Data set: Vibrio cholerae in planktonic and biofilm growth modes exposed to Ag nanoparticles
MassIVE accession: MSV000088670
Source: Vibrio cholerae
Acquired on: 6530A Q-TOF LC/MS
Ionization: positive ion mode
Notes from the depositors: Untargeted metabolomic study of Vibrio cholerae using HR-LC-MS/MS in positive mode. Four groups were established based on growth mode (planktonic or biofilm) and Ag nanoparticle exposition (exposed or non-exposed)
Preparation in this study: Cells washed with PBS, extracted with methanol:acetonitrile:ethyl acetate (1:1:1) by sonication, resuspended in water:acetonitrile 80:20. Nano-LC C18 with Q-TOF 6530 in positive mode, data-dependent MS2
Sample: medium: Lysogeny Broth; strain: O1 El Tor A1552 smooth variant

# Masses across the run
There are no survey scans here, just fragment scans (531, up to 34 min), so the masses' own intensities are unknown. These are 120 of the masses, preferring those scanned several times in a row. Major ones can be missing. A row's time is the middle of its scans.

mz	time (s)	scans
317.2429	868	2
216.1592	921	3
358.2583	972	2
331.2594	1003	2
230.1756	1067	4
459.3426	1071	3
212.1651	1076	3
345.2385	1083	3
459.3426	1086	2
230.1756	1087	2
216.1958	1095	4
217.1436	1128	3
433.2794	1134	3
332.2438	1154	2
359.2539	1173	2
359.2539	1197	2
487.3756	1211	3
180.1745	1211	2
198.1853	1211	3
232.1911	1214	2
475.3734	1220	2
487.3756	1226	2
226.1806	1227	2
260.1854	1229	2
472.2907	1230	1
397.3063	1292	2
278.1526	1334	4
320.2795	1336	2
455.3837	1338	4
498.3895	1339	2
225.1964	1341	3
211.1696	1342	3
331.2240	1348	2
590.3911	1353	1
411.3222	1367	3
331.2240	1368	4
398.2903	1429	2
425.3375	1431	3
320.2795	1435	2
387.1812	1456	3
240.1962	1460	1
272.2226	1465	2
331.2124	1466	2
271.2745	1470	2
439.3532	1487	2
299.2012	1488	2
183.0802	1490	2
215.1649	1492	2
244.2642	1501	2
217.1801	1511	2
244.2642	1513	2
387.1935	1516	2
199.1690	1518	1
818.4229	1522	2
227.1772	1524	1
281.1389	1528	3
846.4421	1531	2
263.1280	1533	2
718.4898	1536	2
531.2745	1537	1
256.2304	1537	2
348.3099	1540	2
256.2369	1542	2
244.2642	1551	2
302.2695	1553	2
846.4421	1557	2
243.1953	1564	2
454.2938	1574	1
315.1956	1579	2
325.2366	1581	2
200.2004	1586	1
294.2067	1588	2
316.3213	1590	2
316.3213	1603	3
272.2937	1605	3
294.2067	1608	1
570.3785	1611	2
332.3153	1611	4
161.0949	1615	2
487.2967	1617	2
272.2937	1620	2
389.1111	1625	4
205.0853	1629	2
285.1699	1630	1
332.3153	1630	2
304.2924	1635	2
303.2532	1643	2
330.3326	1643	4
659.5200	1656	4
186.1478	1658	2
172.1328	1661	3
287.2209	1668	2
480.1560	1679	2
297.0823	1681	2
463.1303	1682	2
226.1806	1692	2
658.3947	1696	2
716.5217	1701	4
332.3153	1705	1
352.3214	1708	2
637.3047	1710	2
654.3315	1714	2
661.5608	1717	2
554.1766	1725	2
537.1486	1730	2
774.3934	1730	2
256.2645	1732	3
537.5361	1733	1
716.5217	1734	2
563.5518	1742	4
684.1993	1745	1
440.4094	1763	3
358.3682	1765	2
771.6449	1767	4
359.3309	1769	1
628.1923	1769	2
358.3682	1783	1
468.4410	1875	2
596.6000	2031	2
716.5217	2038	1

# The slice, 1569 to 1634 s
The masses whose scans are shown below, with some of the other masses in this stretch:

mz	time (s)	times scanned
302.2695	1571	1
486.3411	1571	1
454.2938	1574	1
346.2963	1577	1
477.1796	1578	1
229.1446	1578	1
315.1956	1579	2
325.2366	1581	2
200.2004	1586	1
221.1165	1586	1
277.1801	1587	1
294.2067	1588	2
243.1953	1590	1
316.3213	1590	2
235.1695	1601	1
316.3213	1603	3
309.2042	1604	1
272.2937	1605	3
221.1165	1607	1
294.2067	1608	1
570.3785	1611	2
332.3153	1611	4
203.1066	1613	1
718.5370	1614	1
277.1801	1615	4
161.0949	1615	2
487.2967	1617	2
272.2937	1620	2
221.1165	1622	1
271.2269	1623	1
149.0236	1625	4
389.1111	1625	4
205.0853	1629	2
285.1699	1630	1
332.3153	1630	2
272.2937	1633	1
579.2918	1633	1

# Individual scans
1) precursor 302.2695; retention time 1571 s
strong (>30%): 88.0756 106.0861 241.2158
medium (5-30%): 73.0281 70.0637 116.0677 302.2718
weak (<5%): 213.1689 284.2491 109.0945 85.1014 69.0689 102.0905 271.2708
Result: C17H36NO3+; most likely C17H35NO3 as [M+H]+. No structure assigned. Confidence 0.93. Likely class: Fatty Acyls.
Candidates for C17H35NO3 [M+H]+, with the chance of each: N,N-bis(2-hydroxyethyl)tridecanamide, CCCCCCCCCCCCC(=O)N(CCO)CCO, p=16%; not listed, p=84%

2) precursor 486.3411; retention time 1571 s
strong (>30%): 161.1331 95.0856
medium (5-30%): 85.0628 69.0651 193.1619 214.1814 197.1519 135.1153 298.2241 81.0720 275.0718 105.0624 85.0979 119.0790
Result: Fragments with one fitting formula: 161.1331 C12H17+, 95.0856 C7H11+. No confident formula. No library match.

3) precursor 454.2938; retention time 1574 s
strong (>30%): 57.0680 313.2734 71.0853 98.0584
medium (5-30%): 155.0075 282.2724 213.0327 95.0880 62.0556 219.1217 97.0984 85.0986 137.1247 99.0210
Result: Fragment formulas: 313.2734 C19H37O3+, 99.0210 CH8O3P+, 71.0853 C5H11+. [M+H]+ of LPE 16:0, C21H44NO7P (rule-based lipid annotation). The spectrum gives chain length, not branching or attachment site.

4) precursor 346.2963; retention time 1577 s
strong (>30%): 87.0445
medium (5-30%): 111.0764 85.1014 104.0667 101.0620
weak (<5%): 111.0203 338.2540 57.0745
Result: Assigned product ions: 87.0445 C4H7O2+, 85.1014 C6H13+. Ion formula probably C19H40NO4+. Confidence 0.68.
Candidates for C19H36O4 [M+NH4]+, with the chance of each: 5-oxo-5-tetradecoxypentanoic acid, CCCCCCCCCCCCCCOC(=O)CCCC(=O)O, p=14%; not listed, p=86%

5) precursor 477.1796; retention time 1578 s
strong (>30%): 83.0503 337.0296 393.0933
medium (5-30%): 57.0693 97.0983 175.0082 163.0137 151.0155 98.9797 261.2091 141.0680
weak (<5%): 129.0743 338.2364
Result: Ion formula probably C21H35O8P2+. This scan alone may not settle the call. Confidence 0.73.
Candidates for C21H34O8P2 [M+H]+, with the chance of each: CCOP1(=O)OCC2(CO1)COP(=O)(Oc1ccc(C(C)(C)C)cc1C(C)(C)C)OC2 (in silico), p=7%; CCOP1(=O)OCC2(CO1)COP(=O)(Oc1c(C(C)(C)C)cccc1C(C)(C)C)OC2 (in silico), p=3%; not listed, p=90%

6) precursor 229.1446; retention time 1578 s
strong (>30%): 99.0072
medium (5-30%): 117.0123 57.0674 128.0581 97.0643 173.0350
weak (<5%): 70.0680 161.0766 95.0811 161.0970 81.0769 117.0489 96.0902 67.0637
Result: C12H21O4+; most likely C12H20O4 as [M+H]+. No structure assigned. This scan alone may not settle the call. Confidence 0.86.
Candidates for C12H20O4 [M+H]+, with the chance of each: Dibutyl maleate, CCCCOC(=O)C=CC(=O)OCCCC, p=28%; not listed, p=72%

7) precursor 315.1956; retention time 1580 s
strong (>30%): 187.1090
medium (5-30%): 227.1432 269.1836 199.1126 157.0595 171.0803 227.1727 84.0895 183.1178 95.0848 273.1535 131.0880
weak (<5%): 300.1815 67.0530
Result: The ion is C20H27O3+. This scan alone may not settle the call. Some main peaks are unassigned, so the spectrum may be mixed.

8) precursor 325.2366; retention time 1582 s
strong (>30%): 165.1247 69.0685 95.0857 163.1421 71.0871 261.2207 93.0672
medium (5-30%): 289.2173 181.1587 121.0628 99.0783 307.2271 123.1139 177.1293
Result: Losses from the precursor: H2O to 307.2271, CH2O2 + H2O to 261.2207. Ion formula probably C19H33O4+. Some main peaks are unassigned, so the spectrum may be mixed.

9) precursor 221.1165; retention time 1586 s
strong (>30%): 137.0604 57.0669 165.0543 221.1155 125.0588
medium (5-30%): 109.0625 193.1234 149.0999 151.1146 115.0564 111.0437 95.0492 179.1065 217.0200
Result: Peaks explained: 165.0543 C9H9O3+, 137.0604 C8H9O2+. The ion is C13H17O3+. Confidence 1.00.

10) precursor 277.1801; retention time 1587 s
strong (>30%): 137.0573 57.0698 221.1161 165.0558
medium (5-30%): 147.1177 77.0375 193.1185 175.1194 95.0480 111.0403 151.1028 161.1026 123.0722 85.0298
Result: Losses from the precursor: C4H8 to 221.1161. C17H25O3+; most likely C17H24O3 as [M+H]+. No structure assigned. Confidence 0.92.
Candidates for C17H24O3 [M+H]+, with the chance of each: 1-(3,5-ditert-butyl-4-hydroxyphenyl)propane-1,2-dione, CC(=O)C(=O)c1cc(C(C)(C)C)c(O)c(C(C)(C)C)c1, p=9%; CC(C)(C)C1=CC(=CC(=O)CO)C=C(C(C)(C)C)C1=O, p=3%; not listed, p=88%

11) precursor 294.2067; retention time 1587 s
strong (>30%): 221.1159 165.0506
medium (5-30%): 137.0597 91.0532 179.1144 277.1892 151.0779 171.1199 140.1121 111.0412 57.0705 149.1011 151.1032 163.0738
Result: Comes out with scan 10, and the two masses fit one molecule, C17H24O3, as [M+H]+ there and [M+NH4]+ here. So this ion is probably C17H28NO3+.

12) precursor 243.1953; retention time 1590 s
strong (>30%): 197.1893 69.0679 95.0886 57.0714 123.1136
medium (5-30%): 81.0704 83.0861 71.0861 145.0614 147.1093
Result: Losses from the precursor: CH2O2 to 197.1893. Fragments with one fitting formula: 83.0861 C6H11+, 81.0704 C6H9+, 71.0861 C5H11+. No confident formula. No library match.

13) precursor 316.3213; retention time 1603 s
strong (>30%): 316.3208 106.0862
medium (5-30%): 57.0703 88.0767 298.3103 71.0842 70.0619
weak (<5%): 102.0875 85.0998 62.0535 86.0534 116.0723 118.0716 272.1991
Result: The ion is C19H42NO2+. Confidence 1.00.

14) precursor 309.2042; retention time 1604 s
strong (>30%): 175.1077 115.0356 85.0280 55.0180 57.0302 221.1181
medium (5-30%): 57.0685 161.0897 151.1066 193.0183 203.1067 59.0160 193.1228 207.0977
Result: Fragments with one fitting formula: 85.0280 C4H5O2+, 55.0180 C3H3O+. No confident formula. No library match.

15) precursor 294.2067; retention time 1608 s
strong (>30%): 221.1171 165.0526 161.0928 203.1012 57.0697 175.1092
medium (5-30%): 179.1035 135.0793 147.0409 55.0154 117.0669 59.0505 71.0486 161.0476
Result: Ion formula probably C17H28NO3+. Another ion of the same compound would help confirm this. Some main peaks are unassigned, so the spectrum may be mixed.

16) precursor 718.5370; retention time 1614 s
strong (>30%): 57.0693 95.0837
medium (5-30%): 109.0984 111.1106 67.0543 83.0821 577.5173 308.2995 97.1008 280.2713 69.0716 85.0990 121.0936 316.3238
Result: Losses from the precursor: C2H8NO4P to 577.5173. Peaks explained: 577.5173 C37H69O4+, 97.1008 C7H13+, 67.0543 C5H7+, 57.0693 C4H9+. The ion is C39H77NO8P+. Some main peaks are unassigned, so the spectrum may be mixed.

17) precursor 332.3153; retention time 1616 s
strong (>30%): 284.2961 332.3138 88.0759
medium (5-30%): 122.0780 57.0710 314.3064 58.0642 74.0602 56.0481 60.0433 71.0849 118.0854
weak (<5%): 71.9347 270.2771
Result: Peaks explained: 284.2961 C18H38NO+, 88.0759 C4H10NO+, 57.0710 C4H9+. The ion is C19H42NO3+. Confidence 0.97. Likely class: Organonitrogen compounds.
Candidates for C19H42NO3 [M]+, with the chance of each: CCCCCCCCCCCCCCC[N+](O)(CCO)CCO (in silico), p=14%; not listed, p=86%

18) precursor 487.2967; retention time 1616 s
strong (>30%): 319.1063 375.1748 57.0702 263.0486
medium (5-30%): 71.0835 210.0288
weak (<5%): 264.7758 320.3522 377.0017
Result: Fragments: 375.1748 C21H28O4P+, 57.0702 C4H9+. The ion is C29H44O4P+.

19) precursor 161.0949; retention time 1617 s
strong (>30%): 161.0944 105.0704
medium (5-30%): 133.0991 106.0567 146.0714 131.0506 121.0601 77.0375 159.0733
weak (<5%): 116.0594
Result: Losses from the precursor: CO to 133.0991. Fragments with one fitting formula: 105.0704 C8H9+. No confident formula. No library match.

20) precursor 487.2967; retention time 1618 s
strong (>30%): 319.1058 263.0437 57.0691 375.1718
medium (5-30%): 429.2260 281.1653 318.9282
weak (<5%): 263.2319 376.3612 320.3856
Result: Fragments with one fitting formula: 57.0691 C4H9+. Formula candidates: C31H39N2O3+ 0.30. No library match.

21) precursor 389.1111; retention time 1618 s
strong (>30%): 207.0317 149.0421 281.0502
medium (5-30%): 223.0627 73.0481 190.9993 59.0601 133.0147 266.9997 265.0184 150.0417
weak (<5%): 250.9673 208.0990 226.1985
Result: Reads as siloxane background ion. Confidence 0.95.

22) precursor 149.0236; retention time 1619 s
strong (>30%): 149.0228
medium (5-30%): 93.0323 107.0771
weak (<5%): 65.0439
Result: Ion formula probably C8H5O3+. Confidence 0.89.

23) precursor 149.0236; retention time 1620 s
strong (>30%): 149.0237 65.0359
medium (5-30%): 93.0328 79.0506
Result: Ion formula probably C8H5O3+. May be an in-source fragment.

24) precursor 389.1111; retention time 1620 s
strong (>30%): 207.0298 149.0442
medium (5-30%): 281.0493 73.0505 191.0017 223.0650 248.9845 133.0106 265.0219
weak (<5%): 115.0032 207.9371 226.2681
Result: Reads as siloxane background ion. Confidence 0.95.

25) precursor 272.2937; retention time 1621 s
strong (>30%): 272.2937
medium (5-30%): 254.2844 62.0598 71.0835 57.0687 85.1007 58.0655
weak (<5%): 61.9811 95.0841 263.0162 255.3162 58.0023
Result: C17H38NO+; most likely C17H37NO as [M+H]+. No structure assigned. This scan alone may not settle the call. Confidence 0.90.
Candidates for C17H37NO [M+H]+, with the chance of each: CCCCCCCCCCCCCC(C)NCCO (in silico), p=11%; 2-pentadecoxyethanamine, CCCCCCCCCCCCCCCOCCN, p=9%; not listed, p=80%

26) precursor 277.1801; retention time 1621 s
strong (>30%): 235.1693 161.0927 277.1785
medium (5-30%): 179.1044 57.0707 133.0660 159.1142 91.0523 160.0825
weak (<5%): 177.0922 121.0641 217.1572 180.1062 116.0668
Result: Losses from the precursor: C2H2O to 235.1693. The ion is C17H25O3+. This scan alone may not settle the call. Confidence 0.96.
Candidates for C17H24O3 [M+H]+, with the chance of each: CC(=O)OC=C1C=C(C(C)(C)C)C(=O)C(C(C)(C)C)=C1, p=24%; (3,6-ditert-butyl-2-formylphenyl) acetate, CC(=O)Oc1c(C(C)(C)C)ccc(C(C)(C)C)c1C=O, p=3%; not listed, p=73%

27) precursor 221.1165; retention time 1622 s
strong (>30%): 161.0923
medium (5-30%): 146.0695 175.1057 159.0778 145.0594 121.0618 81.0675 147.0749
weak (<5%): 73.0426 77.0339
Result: Ion formula probably C13H17O3+. This scan alone may not settle the call. Some main peaks are unassigned, so the spectrum may be mixed.

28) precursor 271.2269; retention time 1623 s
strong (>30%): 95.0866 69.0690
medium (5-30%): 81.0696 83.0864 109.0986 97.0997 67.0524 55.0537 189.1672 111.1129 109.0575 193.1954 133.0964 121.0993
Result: Ion formula probably C16H31O3+. This scan alone may not settle the call. Confidence 0.75.

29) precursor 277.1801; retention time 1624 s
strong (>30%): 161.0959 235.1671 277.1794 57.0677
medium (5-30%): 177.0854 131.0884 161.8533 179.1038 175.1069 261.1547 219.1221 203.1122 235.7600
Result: The ion is C17H25O3+. This scan alone may not settle the call.

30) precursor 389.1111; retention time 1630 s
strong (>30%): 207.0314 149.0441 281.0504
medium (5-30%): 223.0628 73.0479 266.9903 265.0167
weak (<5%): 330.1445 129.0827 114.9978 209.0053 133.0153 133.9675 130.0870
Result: Reads as siloxane background ion. Confidence 0.95.

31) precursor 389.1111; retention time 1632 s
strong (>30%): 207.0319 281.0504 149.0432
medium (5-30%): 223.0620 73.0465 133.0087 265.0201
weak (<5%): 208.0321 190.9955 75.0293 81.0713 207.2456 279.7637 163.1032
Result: Reads as siloxane background ion. Confidence 0.95.

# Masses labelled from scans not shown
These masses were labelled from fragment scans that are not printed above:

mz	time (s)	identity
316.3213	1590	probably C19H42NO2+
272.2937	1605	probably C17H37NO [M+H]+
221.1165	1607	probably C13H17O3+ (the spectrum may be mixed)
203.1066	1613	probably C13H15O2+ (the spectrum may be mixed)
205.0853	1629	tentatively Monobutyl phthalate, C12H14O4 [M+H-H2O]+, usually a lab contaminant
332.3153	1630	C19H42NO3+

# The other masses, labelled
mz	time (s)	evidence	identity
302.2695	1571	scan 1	probably C17H35NO3 [M+H]+
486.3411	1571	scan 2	not assigned
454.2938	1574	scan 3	LPE 16:0, C21H44NO7P [M+H]+
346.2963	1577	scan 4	tentatively C19H40NO4+
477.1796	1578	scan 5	tentatively C21H35O8P2+
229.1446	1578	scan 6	probably C12H20O4 [M+H]+
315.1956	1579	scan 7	probably C20H27O3+ (the spectrum may be mixed)
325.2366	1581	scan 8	tentatively C19H33O4+ (the spectrum may be mixed)
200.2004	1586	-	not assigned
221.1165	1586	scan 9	C13H17O3+
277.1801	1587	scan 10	probably C17H24O3 [M+H]+
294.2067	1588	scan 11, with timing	probably [M+NH4]+ of the molecule that gives 277.1801 (C17H24O3)
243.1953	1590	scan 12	not assigned
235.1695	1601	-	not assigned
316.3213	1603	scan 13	C19H42NO2+
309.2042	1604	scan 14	not assigned
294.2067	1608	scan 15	tentatively C17H28NO3+ (the spectrum may be mixed)
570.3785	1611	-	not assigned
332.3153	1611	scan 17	C19H42NO3+
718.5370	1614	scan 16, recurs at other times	probably C39H77NO8P+ (the spectrum may be mixed) (perhaps background, or a peak's tail)
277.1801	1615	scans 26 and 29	probably C17H25O3+
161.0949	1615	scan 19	not assigned
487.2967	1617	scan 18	probably C29H44O4P+
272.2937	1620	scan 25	probably C17H37NO [M+H]+
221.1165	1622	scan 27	tentatively C13H17O3+ (the spectrum may be mixed)
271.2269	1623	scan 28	tentatively C16H31O3+
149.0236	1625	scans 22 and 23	tentatively C8H5O3+
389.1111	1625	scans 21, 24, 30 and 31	probably a siloxane background ion
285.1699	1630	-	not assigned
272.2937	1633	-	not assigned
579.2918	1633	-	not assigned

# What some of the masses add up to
- At 1587 s, 2 masses probably come from one molecule, C17H24O3: 277.1801 [M+H]+ and 294.2067 [M+NH4]+.